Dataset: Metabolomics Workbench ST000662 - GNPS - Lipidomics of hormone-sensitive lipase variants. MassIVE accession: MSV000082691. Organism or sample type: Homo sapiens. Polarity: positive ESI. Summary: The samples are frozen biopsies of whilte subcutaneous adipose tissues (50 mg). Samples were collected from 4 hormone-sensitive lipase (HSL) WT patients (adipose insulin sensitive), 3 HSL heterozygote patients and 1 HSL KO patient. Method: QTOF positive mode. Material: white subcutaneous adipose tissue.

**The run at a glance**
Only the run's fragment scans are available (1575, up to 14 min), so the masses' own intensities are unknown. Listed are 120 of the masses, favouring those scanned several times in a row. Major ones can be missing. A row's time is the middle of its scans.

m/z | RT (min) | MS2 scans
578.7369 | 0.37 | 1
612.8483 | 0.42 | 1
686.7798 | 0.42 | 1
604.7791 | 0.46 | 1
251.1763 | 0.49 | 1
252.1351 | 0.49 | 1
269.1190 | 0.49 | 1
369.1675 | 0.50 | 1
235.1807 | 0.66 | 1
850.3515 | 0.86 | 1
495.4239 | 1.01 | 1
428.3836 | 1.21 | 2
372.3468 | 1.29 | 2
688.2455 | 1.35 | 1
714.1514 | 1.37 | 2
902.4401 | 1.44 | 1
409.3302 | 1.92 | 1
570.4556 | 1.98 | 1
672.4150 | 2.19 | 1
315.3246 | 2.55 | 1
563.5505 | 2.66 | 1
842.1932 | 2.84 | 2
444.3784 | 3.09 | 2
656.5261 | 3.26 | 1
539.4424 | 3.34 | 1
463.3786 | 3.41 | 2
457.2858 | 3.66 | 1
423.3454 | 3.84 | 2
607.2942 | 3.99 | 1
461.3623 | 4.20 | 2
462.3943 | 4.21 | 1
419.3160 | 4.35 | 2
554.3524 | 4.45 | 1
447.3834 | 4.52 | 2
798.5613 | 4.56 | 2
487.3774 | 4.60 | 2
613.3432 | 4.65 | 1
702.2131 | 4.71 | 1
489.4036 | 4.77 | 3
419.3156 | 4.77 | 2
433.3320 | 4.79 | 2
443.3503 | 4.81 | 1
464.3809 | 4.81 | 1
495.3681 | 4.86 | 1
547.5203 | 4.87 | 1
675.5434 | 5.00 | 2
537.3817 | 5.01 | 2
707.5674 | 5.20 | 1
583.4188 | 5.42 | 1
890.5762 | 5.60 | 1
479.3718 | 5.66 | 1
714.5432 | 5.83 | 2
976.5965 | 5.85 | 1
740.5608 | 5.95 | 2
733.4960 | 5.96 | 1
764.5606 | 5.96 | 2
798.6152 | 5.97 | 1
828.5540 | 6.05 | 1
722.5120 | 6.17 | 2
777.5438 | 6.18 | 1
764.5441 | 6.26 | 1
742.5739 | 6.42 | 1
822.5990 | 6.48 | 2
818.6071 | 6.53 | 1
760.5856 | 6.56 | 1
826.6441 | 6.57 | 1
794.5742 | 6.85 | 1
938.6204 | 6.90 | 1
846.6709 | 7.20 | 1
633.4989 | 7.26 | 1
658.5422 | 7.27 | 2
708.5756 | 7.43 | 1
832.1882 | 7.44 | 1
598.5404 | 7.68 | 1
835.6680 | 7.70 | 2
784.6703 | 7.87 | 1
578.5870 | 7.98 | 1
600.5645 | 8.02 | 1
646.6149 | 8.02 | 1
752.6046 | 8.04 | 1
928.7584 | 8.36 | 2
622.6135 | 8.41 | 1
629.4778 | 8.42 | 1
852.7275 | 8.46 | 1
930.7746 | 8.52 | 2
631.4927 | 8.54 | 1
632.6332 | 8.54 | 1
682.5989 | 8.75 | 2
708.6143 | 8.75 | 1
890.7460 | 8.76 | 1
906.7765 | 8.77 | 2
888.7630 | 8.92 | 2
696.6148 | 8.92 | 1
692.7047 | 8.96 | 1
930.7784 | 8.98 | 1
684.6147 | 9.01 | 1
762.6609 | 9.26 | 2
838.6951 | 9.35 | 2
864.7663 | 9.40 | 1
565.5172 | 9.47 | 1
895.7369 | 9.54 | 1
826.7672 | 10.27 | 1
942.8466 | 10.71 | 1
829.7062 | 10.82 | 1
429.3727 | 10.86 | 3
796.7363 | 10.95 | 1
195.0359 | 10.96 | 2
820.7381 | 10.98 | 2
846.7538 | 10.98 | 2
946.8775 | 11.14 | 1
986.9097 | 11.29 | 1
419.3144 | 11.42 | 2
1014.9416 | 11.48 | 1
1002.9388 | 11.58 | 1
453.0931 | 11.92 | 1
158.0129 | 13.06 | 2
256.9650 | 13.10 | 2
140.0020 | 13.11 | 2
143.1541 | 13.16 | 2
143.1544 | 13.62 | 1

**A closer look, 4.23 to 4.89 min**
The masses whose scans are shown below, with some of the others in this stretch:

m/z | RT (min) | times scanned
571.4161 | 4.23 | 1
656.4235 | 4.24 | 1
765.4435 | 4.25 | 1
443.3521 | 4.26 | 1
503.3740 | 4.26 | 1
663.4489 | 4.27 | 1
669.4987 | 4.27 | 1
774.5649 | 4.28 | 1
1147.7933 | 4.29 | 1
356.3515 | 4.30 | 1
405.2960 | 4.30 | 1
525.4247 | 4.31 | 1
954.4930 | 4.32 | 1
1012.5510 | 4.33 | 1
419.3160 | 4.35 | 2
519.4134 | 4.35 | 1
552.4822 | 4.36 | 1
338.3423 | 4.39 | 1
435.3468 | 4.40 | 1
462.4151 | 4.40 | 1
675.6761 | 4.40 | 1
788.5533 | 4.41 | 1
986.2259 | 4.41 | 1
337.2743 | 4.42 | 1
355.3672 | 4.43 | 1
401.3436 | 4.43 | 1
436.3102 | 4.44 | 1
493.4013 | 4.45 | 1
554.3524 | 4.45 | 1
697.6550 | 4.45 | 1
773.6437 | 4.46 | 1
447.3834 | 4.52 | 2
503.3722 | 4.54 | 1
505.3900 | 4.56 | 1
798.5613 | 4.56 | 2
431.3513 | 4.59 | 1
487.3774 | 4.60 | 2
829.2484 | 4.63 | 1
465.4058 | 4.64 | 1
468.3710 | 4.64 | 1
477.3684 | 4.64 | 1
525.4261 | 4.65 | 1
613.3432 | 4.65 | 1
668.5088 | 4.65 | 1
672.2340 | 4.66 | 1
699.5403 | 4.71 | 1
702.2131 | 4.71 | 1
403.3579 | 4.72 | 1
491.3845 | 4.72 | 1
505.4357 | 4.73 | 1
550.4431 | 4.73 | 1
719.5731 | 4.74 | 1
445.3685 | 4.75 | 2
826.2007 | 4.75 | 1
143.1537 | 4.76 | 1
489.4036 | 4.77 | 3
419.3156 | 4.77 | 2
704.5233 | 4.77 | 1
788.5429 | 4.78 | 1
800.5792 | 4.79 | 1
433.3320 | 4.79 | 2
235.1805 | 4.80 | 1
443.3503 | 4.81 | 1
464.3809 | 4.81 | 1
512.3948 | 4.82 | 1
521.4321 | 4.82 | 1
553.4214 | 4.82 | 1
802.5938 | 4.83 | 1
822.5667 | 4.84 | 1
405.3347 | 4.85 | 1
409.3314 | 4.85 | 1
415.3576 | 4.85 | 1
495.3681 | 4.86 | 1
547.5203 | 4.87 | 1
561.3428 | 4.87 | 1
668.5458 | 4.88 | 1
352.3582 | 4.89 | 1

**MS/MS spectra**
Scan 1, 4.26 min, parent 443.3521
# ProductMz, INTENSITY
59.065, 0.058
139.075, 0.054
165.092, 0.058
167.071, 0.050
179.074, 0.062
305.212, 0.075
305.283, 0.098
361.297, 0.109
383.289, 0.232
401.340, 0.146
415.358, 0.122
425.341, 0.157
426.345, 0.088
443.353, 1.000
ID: Tentative composition C29H47O3+.

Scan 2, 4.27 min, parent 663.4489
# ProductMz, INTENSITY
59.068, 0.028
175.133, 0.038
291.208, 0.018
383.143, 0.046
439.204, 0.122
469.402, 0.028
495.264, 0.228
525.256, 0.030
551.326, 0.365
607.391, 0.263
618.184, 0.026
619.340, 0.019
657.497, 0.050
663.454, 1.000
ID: C42H63O4P, [M+H]+: Tris(2,4-di-tert-butylphenyl)phosphate or an isomer (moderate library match). CC(C)(C)c1ccc(OP(=O)(Oc2ccc(C(C)(C)C)cc2C(C)(C)C)Oc2ccc(C(C)(C)C)cc2C(C)(C)C)c(C(C)(C)C)c1. Belongs to Organic phosphoric acids and derivatives.
Fragment ions: 663.454 C42H64O4P+ (precursor) | 607.391 C38H56O4P+ (loss of C4H8) | 551.326 C34H48O4P+ (loss of C8H16) | 495.264 C30H40O4P+ (loss of C12H24) | 439.204 C26H32O4P+ | 383.143 C22H24O4P+

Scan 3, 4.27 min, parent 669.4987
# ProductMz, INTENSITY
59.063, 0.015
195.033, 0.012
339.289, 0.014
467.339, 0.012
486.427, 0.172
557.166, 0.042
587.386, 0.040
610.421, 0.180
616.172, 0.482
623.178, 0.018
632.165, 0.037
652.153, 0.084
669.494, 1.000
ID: Tentative composition C35H71N2NaO6P+. This ion alone may not settle the call.

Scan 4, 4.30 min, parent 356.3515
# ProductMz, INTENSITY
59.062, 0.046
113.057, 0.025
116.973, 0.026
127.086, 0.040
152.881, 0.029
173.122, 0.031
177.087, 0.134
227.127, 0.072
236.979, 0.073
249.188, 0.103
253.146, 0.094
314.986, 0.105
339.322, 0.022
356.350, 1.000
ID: Tentative composition C22H46NO2+. This scan alone may not settle the call.

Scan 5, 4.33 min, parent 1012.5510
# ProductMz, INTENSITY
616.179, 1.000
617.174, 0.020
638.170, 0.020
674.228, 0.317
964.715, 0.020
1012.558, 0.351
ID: Tentative composition C53H84NNaO14P+. Confidence 0.66.
Structure candidates for C53H84NO14P [M+Na]+, most likely first: Ridaforolimus, COC1CC2CCC(C)C(O)(O2)C(=O)C(=O)N2CCCCC2C(=O)OC(C(C)CC2CCC(OP(C)(C)=O)C(OC)C2)CC(=O)C(C)C=C(C)C(O)C(OC)C(=O)C(C)CC(C)C=CC=CC=C1C, p=0.50 | not listed, p=0.50

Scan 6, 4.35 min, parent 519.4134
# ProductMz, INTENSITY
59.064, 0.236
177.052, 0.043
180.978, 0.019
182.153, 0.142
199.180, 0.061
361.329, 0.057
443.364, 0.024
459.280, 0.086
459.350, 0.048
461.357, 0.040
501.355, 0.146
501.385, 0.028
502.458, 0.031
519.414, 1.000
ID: Unassigned.

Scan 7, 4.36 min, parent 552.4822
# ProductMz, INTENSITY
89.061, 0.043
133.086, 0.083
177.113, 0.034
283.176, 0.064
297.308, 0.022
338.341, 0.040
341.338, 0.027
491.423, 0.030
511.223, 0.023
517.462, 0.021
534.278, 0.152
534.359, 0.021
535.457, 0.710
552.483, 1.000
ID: Tentative composition C30H66NO7+. Confidence 0.59.
Fragment ions: 552.483 C30H66NO7+ (precursor) | 535.457 C30H63O7+ (loss of NH3) | 283.176 C12H27O7+
Structure candidates for C30H62O7 [M+NH4]+, most likely first: CCCCCCCCCCCCCCCCCCOCCOCCOCCOCCOCCOCCO, p=0.15 | CCCCCCCCCCOCCOCCOCCOCCOCCOCCOCCCCCCCC, p=0.09 | CCCCCCCCCCCCOCCOCCOCCOCCOCCOCCOCCCCCC, p=0.03 | not listed, p=0.73

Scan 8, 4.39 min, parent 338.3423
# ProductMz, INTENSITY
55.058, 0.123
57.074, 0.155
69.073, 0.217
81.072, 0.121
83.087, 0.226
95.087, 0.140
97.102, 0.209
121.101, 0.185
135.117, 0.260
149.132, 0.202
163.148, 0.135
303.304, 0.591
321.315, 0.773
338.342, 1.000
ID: A weak lead: FA 22:1 amide, C22H43NO, [M+H]+. Confidence 0.51.
Fragment ions: 338.342 C22H44NO+ (precursor) | 321.315 C22H41O+ (loss of NH3) | 303.304 C22H39+ (loss of H2O + NH3) | 163.148 C12H19+ | 149.132 C11H17+ | 135.117 C10H15+ | 121.101 C9H13+ | 97.102 C7H13+

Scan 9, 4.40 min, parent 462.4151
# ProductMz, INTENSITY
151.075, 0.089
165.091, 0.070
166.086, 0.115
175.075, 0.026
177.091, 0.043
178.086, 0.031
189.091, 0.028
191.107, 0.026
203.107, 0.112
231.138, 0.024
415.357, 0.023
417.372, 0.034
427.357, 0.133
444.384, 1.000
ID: Formula candidates: C26H56NO5+, score 0.77. If right, neutral C26H52O5, [M+NH4]+. If C26H56NO5+: fragments: 165.091 C10H13O2+, 151.075 C9H11O2+.

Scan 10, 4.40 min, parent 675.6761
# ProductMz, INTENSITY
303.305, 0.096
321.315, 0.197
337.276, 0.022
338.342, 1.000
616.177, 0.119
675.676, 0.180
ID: Comes out with scan 8, and the two masses fit one molecule, C22H43NO, as [M+H]+ there and [2M+H]+ here. So this ion is probably C44H87N2O2+.
Fragment ions: 675.676 C44H87N2O2+ (precursor) | 338.342 C22H44NO+ | 321.315 C22H41O+ | 303.305 C22H39+

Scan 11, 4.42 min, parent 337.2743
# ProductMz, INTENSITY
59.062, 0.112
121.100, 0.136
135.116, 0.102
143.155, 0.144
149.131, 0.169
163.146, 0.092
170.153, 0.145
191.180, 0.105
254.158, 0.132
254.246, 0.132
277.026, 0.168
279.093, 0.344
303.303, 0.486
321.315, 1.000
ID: Tentative composition C21H37O3+. Much of the strong signal is not assigned to this ion.

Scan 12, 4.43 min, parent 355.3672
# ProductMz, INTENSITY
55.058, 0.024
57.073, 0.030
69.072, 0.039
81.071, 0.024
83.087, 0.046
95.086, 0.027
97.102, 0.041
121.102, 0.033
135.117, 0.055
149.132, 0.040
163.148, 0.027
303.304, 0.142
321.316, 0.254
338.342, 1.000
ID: Appears at about the same time as scan 8, and together they fit one molecule, C22H43NO, as [M+H]+ there and [M+NH4]+ here. So this ion is probably C22H47N2O+.
Fragment ions: 338.342 C22H44NO+ (loss of NH3) | 149.132 C11H17+ | 135.117 C10H15+ | 97.102 C7H13+

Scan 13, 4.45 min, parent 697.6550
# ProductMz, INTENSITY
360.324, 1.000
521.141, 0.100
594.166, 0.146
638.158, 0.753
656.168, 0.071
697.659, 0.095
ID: Elutes with scan 8, and the two masses fit one molecule, C22H43NO, as [M+H]+ there and [2M+Na]+ here. So this ion is probably C44H86N2NaO2+.
Fragment ions: 697.659 C44H86N2NaO2+ (precursor) | 360.324 C22H43NNaO+

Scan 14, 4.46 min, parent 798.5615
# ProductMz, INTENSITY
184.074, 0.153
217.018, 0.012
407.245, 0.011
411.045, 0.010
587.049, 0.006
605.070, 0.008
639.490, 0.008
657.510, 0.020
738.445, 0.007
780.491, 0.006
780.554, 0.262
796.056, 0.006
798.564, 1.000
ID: A weak lead: PC 36:4;O, C44H80NO9P, [M+H]+. Confidence 0.58.
Fragment ions: 798.564 C44H81NO9P+ (precursor) | 780.554 C44H79NO8P+ (loss of H2O) | 407.245 C23H35O6+ | 184.074 C5H15NO4P+

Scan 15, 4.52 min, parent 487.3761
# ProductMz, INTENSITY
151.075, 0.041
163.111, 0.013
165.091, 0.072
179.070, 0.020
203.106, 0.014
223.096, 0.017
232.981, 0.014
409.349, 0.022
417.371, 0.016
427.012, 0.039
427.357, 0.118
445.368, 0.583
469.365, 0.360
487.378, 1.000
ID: The ion is C31H51O4+. Confidence 1.00.
Fragment ions: 487.378 C31H51O4+ (precursor) | 445.368 C29H49O3+ (loss of C2H2O) | 427.357 C29H47O2+ (loss of C2H4O2) | 165.091 C10H13O2+ | 151.075 C9H11O2+

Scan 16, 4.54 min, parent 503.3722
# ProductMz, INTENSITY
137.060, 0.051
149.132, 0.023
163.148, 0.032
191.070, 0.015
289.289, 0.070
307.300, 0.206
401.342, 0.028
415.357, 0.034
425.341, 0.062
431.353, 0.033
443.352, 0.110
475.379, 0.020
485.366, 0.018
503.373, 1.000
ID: The ion is C31H51O5+. Confidence 0.98.
Fragment ions: 503.373 C31H51O5+ (precursor) | 485.366 C31H49O4+ (loss of H2O) | 475.379 C30H51O4+ (loss of CO) | 443.352 C29H47O3+ (loss of C2H4O2) | 431.353 C28H47O3+ (loss of C3H4O2) | 425.341 C29H45O2+ (loss of C2H6O3) | 415.357 C28H47O2+ (loss of C3H4O3) | 401.342 C27H45O2+ (loss of C4H6O3) | 307.300 C21H39O+ (loss of C10H12O4) | 289.289 C21H37+ | 191.070 C11H11O3+ | 163.148 C12H19+ | 149.132 C11H17+ | 137.060 C8H9O2+

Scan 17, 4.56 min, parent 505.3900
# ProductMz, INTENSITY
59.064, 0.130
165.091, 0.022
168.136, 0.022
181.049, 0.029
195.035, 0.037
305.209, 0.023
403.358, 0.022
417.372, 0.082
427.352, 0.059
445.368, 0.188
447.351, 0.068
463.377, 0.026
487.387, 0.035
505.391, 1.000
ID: Tentative composition C31H53O5+. Confidence 0.85.
Fragment ions: 505.391 C31H53O5+ (precursor) | 463.377 C29H51O4+ (loss of C2H2O) | 445.368 C29H49O3+ (loss of C2H4O2) | 417.372 C28H49O2+ (loss of C3H4O3) | 403.358 C27H47O2+ (loss of C4H6O3) | 181.049 C9H9O4+ | 165.091 C10H13O2+

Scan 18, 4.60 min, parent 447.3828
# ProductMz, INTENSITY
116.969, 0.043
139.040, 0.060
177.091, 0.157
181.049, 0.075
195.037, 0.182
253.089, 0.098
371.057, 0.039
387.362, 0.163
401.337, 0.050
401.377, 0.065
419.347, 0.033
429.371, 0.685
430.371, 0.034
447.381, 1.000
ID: Mass differences fit H2O to 429.371, C2H4O2 to 387.362. Formula candidates: C29H51O3+, score 0.93. If right, neutral C29H50O3, [M+H]+. If C29H51O3+: assigned product ions: 429.371 C29H49O2+, 401.377 C28H49O+, 387.362 C27H47O+, 177.091 C11H13O2+, 139.040 C7H7O3+.

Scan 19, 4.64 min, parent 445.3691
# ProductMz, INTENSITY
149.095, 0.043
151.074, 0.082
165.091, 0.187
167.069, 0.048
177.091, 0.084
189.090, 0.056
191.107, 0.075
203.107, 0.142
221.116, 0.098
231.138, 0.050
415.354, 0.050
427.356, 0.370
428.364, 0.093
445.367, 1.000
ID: The ion is C29H49O3+. Confidence 1.00.
Fragment ions: 445.367 C29H49O3+ (precursor) | 428.364 C29H48O2+• | 427.356 C29H47O2+ (loss of H2O) | 231.138 C15H19O2+ | 203.107 C13H15O2+ | 191.107 C12H15O2+ | 189.090 C12H13O2+ | 177.091 C11H13O2+ | 165.091 C10H13O2+ | 151.074 C9H11O2+ | 149.095 C10H13O+

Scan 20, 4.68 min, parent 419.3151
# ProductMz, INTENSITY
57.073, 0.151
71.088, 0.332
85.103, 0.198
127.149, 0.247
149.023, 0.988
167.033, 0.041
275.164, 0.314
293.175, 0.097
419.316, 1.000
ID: [M+H]+ of C26H42O4; probably Diisononyl phthalate, CC(C)CCCCCCOC(=O)c1ccccc1C(=O)OCCCCCCC(C)C or a near isomer. Confidence 0.88. Class: Benzene and substituted derivatives.
Fragment ions: 419.316 C26H43O4+ (precursor) | 293.175 C17H25O4+ (loss of C9H18) | 275.164 C17H23O3+ (loss of C9H20O) | 149.023 C8H5O3+ | 127.149 C9H19+
Structure candidates for C26H42O4 [M+H]+, most likely first: Diisononyl phthalate, CC(C)CCCCCCOC(=O)c1ccccc1C(=O)OCCCCCCC(C)C, p=0.42 | Bis(3,5,5-trimethylhexyl) phthalate, CC(CCOC(=O)c1ccccc1C(=O)OCCC(C)CC(C)(C)C)CC(C)(C)C, p=0.08 | not listed, p=0.50

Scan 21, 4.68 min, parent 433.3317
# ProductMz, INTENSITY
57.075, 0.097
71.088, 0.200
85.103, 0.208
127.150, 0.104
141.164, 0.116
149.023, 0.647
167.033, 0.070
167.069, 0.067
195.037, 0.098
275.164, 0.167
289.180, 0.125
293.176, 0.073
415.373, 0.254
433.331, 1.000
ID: Likely formula C27H44O4 ([M+H]+, ion C27H45O4+). Confidence 0.75. Class: Benzene and substituted derivatives. This scan alone may not settle the call.
Fragment ions: 433.331 C27H45O4+ (precursor) | 293.176 C17H25O4+ (loss of C10H20) | 289.180 C18H25O3+ (loss of C9H20O) | 275.164 C17H23O3+ (loss of C10H22O) | 167.033 C8H7O4+ | 149.023 C8H5O3+ | 141.164 C10H21+
Structure candidates for C27H44O4 [M+H]+, most likely first: 2-O-decyl 1-O-nonyl benzene-1,2-dicarboxylate, CCCCCCCCCCOC(=O)c1ccccc1C(=O)OCCCCCCCCC, p=0.07 | CC(CCCOC(=O)c1ccccc1C(=O)OCCC(C)CC(C)(C)C)CC(C)(C)C (in silico), p=0.05 | 4-O-decyl 1-O-nonyl benzene-1,4-dicarboxylate, CCCCCCCCCCOC(=O)c1ccc(C(=O)OCCCCCCCCC)cc1, p=0.04 | not listed, p=0.84

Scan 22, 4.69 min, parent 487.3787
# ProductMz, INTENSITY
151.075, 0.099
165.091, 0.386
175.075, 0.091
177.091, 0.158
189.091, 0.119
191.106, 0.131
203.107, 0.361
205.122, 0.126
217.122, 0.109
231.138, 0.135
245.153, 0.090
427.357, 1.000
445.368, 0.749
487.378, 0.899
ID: The ion is C31H51O4+. Confidence 1.00. Class: Prenol lipids.
Fragment ions: 487.378 C31H51O4+ (precursor) | 445.368 C29H49O3+ (loss of C2H2O) | 427.357 C29H47O2+ (loss of C2H4O2) | 245.153 C16H21O2+ | 231.138 C15H19O2+ | 217.122 C14H17O2+ | 205.122 C13H17O2+ | 203.107 C13H15O2+ | 191.106 C12H15O2+ | 189.091 C12H13O2+ | 177.091 C11H13O2+ | 175.075 C11H11O2+ | 165.091 C10H13O2+ | 151.075 C9H11O2+

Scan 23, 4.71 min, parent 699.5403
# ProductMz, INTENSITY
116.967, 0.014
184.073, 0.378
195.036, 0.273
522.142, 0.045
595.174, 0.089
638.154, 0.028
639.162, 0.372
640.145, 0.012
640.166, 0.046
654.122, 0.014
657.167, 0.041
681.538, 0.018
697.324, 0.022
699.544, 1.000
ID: [M+H]+ of SM 34:3;O2, C39H75N2O6P (rule-based lipid annotation).
Fragment ions: 699.544 C39H76N2O6P+ (precursor) | 681.538 C39H74N2O5P+ (loss of H2O) | 184.073 C5H15NO4P+

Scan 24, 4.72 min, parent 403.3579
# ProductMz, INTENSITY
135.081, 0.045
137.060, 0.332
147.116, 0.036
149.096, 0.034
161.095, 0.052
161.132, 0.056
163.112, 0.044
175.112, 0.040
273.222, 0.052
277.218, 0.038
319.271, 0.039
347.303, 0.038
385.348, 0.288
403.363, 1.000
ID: Mass differences fit H2O to 385.348. Formula candidates: C27H47O2+, score 0.95. If C27H47O2+: assigned product ions: 385.348 C27H45O+, 277.218 C18H29O2+, 273.222 C19H29O+, 175.112 C12H15O+, 163.112 C11H15O+, 161.132 C12H17+, 149.096 C10H13O+, 137.060 C8H9O2+, 135.081 C9H11O+.

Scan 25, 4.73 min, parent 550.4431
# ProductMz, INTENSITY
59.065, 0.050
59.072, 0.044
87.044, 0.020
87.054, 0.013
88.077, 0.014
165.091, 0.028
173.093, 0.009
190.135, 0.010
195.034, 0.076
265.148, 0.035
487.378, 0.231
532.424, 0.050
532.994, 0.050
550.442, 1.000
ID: Small ions: 88.077 C4H10NO+, 87.044 C4H7O2+.

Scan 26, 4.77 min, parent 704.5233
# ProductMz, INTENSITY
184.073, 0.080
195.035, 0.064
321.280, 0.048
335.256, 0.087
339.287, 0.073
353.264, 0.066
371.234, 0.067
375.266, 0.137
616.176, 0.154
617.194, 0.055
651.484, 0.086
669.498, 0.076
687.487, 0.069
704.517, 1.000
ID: phosphatidylcholine; PC 30:1; C38H74NO8P; [M+H]+.
Fragment ions: 704.517 C38H75NO8P+ (precursor) | 371.234 C20H36O4P+ | 335.256 C21H35O3+ | 321.280 C21H37O2+ | 184.073 C5H15NO4P+

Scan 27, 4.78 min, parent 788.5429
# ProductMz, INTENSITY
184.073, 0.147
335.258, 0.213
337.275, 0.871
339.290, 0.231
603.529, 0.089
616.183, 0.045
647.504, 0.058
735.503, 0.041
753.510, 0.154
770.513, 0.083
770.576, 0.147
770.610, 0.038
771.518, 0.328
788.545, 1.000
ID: Likely formula C42H75O10P ([M+NH4]+, ion C42H79NO10P+). Confidence 0.95. Class: Glycerophospholipids.
Fragment ions: 788.545 C42H79NO10P+ (precursor) | 771.518 C42H76O10P+ (loss of NH3) | 753.510 C42H74O9P+ (loss of H2O + NH3) | 647.504 C36H72O7P+ (loss of C6H7NO3) | 339.290 C21H39O3+ | 337.275 C21H37O3+ | 335.258 C21H35O3+ | 184.073 C5H15NO4P+

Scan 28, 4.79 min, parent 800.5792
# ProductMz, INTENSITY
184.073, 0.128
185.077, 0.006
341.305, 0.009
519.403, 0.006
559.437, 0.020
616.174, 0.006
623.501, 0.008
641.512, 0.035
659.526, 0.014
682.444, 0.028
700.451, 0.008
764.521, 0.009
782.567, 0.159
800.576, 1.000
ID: A weak lead: PC 36:3;O, C44H82NO9P, [M+H]+. Confidence 0.57.
Fragment ions: 800.576 C44H83NO9P+ (precursor) | 782.567 C44H81NO8P+ (loss of H2O) | 659.526 C41H71O6+ | 559.437 C35H59O5+ | 341.305 C21H41O3+ | 184.073 C5H15NO4P+

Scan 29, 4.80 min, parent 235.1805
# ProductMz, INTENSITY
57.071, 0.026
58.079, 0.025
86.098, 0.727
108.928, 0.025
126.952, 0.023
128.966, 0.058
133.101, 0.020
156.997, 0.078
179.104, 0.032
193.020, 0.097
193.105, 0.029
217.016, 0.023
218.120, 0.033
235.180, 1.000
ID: Likely formula C14H22N2O ([M+H]+, ion C14H23N2O+).

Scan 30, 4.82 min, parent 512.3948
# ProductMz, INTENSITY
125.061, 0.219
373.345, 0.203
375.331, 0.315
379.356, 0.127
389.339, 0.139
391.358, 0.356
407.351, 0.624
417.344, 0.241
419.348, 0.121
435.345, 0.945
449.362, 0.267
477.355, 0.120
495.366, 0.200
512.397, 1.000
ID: The ion is C29H54NO6+. Confidence 0.97.
Fragment ions: 512.397 C29H54NO6+ (precursor) | 495.366 C29H51O6+ (loss of NH3) | 477.355 C29H49O5+ (loss of H2O + NH3) | 449.362 C28H49O4+ (loss of CH5NO2) | 435.345 C27H47O4+ (loss of C2H7NO2) | 407.351 C26H47O3+ (loss of C3H7NO3) | 391.358 C26H47O2+ (loss of C3H7NO4) | 379.356 C25H47O2+ (loss of C4H7NO4) | 373.345 C26H45O+ (loss of C3H9NO5) | 125.061 C7H9O2+

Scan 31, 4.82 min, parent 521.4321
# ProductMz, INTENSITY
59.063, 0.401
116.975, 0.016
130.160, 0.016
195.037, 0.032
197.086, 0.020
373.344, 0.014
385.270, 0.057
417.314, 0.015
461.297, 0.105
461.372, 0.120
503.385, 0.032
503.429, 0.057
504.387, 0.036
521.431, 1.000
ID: Tentative composition C31H57N2O4+. This ion alone may not settle the call.

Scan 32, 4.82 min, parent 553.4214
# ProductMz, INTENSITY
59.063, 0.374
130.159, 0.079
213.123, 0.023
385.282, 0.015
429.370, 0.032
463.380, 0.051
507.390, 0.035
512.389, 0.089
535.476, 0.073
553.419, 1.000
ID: The ion is C31H57N2O6+. This ion alone may not settle the call.

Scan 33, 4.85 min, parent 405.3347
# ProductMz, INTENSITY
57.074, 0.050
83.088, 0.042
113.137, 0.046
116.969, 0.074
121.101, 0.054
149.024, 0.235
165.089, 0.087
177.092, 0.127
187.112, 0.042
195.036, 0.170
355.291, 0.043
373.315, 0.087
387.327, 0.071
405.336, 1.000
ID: Small ions: 121.101 C9H13+.

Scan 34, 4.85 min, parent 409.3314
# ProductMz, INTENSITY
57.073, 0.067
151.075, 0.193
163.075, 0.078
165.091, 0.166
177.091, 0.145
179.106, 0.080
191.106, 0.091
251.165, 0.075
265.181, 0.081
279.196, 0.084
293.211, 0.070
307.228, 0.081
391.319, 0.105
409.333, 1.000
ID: Precursor ion composition C25H45O4+; no structure assigned.
Fragment ions: 409.333 C25H45O4+ (precursor) | 391.319 C25H43O3+ (loss of H2O) | 307.228 C19H31O3+ (loss of C6H14O) | 293.211 C18H29O3+ (loss of C7H16O) | 279.196 C17H27O3+ (loss of C8H18O) | 265.181 C16H25O3+ (loss of C9H20O) | 251.165 C15H23O3+ (loss of C10H22O) | 191.106 C12H15O2+ | 179.106 C11H15O2+ | 177.091 C11H13O2+ | 165.091 C10H13O2+ | 163.075 C10H11O2+ | 151.075 C9H11O2+

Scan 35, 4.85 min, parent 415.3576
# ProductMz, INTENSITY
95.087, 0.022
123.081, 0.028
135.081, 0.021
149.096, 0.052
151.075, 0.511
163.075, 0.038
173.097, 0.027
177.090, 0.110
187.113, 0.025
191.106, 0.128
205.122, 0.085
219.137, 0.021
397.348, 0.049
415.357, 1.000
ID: The ion is C28H47O2+. Confidence 0.99.
Fragment ions: 415.357 C28H47O2+ (precursor) | 397.348 C28H45O+ (loss of H2O) | 205.122 C13H17O2+ | 191.106 C12H15O2+ | 187.113 C13H15O+ | 177.090 C11H13O2+ | 173.097 C12H13O+ | 163.075 C10H11O2+ | 151.075 C9H11O2+ | 149.096 C10H13O+ | 135.081 C9H11O+ | 123.081 C8H11O+

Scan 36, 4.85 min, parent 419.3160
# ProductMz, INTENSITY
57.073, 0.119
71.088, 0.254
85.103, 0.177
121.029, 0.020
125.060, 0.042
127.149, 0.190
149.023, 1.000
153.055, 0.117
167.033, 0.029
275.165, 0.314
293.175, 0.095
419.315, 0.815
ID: The ion is C26H43O4+. Confidence 0.99. Class: Benzene and substituted derivatives.
Fragment ions: 419.315 C26H43O4+ (precursor) | 293.175 C17H25O4+ (loss of C9H18) | 275.165 C17H23O3+ (loss of C9H20O) | 153.055 C8H9O3+ | 149.023 C8H5O3+ | 127.149 C9H19+ | 125.060 C7H9O2+

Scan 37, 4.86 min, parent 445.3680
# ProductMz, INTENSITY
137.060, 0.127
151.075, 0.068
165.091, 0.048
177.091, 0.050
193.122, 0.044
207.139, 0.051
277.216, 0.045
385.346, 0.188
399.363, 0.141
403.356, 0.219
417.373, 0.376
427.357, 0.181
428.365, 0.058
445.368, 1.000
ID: The ion is C29H49O3+. Confidence 0.97.
Fragment ions: 445.368 C29H49O3+ (precursor) | 428.365 C29H48O2+• | 427.357 C29H47O2+ (loss of H2O) | 417.373 C28H49O2+ (loss of CO) | 403.356 C27H47O2+ (loss of C2H2O) | 399.363 C28H47O+ (loss of CH2O2) | 385.346 C27H45O+ (loss of C2H4O2) | 277.216 C18H29O2+ (loss of C11H20O) | 207.139 C13H19O2+ | 193.122 C12H17O2+ | 177.091 C11H13O2+ | 165.091 C10H13O2+ | 151.075 C9H11O2+ | 137.060 C8H9O2+

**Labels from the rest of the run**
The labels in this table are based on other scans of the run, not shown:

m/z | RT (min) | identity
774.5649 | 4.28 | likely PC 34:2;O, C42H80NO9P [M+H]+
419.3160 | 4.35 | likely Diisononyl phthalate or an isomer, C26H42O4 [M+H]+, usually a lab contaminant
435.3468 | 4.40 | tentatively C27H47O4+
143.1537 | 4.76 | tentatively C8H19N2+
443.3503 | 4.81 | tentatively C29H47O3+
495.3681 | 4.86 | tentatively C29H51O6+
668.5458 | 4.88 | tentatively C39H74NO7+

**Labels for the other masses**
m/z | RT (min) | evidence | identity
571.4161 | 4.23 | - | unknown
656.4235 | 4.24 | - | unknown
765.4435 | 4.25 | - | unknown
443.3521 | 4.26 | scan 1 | tentatively C29H47O3+
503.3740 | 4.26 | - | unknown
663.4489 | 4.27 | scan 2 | tentatively Tris(2,4-di-tert-butylphenyl)phosphate or an isomer, C42H63O4P [M+H]+, usually a lab contaminant
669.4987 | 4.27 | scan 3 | tentatively C35H71N2NaO6P+
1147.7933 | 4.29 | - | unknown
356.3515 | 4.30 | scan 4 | tentatively C22H46NO2+
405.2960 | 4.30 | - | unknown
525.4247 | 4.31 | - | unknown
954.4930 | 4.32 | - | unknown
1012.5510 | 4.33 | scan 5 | tentatively C53H84NNaO14P+
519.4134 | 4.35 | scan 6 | unknown
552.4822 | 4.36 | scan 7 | tentatively C30H66NO7+
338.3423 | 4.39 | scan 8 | tentatively FA 22:1 amide, C22H43NO [M+H]+, usually a lab contaminant
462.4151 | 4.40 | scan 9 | unknown
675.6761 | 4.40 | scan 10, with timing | probably [2M+H]+ of the molecule that gives 338.3423 (tentatively FA 22:1 amide), usually a lab contaminant
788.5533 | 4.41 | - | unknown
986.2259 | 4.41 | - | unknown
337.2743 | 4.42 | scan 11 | tentatively C21H37O3+ (the spectrum may be mixed)
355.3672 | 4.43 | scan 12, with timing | probably [M+NH4]+ of the molecule that gives 338.3423 (tentatively FA 22:1 amide), usually a lab contaminant
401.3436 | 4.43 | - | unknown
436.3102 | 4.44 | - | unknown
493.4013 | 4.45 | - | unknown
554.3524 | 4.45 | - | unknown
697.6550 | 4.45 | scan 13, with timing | probably [2M+Na]+ of the molecule that gives 338.3423 (tentatively FA 22:1 amide), usually a lab contaminant
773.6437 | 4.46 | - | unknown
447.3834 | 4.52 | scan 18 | unknown
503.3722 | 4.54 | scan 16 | C31H51O5+
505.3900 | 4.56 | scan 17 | tentatively C31H53O5+
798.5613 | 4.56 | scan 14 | tentatively PC 36:4;O, C44H80NO9P [M+H]+
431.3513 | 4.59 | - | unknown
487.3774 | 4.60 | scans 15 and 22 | C31H51O4+
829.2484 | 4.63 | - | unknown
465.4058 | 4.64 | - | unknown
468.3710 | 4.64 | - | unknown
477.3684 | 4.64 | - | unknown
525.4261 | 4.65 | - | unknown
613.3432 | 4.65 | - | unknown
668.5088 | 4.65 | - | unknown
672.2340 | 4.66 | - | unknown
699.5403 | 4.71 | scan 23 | SM 34:3;O2, C39H75N2O6P [M+H]+
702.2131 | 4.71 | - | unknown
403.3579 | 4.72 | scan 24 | unknown
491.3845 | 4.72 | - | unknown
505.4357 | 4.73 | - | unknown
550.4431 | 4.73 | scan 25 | unknown
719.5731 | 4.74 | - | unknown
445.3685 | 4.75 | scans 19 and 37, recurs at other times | C29H49O3+ (perhaps background, or a peak's tail)
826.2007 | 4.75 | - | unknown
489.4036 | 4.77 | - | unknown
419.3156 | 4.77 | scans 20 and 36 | likely Diisononyl phthalate or an isomer, C26H42O4 [M+H]+, usually a lab contaminant
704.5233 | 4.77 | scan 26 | PC 30:1, C38H74NO8P [M+H]+
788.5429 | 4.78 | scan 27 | probably C42H75O10P [M+NH4]+
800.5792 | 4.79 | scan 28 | tentatively PC 36:3;O, C44H82NO9P [M+H]+
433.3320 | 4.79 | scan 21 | probably C27H44O4 [M+H]+
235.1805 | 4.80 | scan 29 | probably C14H22N2O [M+H]+
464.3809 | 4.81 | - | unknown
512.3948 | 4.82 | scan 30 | C29H54NO6+
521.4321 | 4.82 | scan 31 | tentatively C31H57N2O4+
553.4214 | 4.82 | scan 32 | probably C31H57N2O6+
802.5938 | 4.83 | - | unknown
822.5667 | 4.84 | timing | probably [M+Na]+ of the molecule that gives 800.5792 (tentatively PC 36:3;O)
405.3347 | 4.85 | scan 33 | unknown
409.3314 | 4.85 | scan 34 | C25H45O4+
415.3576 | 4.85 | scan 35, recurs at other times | C28H47O2+ (perhaps background, or a peak's tail)
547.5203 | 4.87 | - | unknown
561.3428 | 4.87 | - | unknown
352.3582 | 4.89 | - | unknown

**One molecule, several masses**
- At 4.39 min, 4 masses probably come from one molecule, tentatively FA 22:1 amide (C22H43NO), usually a lab contaminant: 338.3423 [M+H]+, 355.3672 [M+NH4]+, 675.6761 [2M+H]+ and 697.6550 [2M+Na]+.
- At 4.79 min, 2 masses probably come from one molecule, tentatively PC 36:3;O (C44H82NO9P): 800.5792 [M+H]+ and 822.5667 [M+Na]+.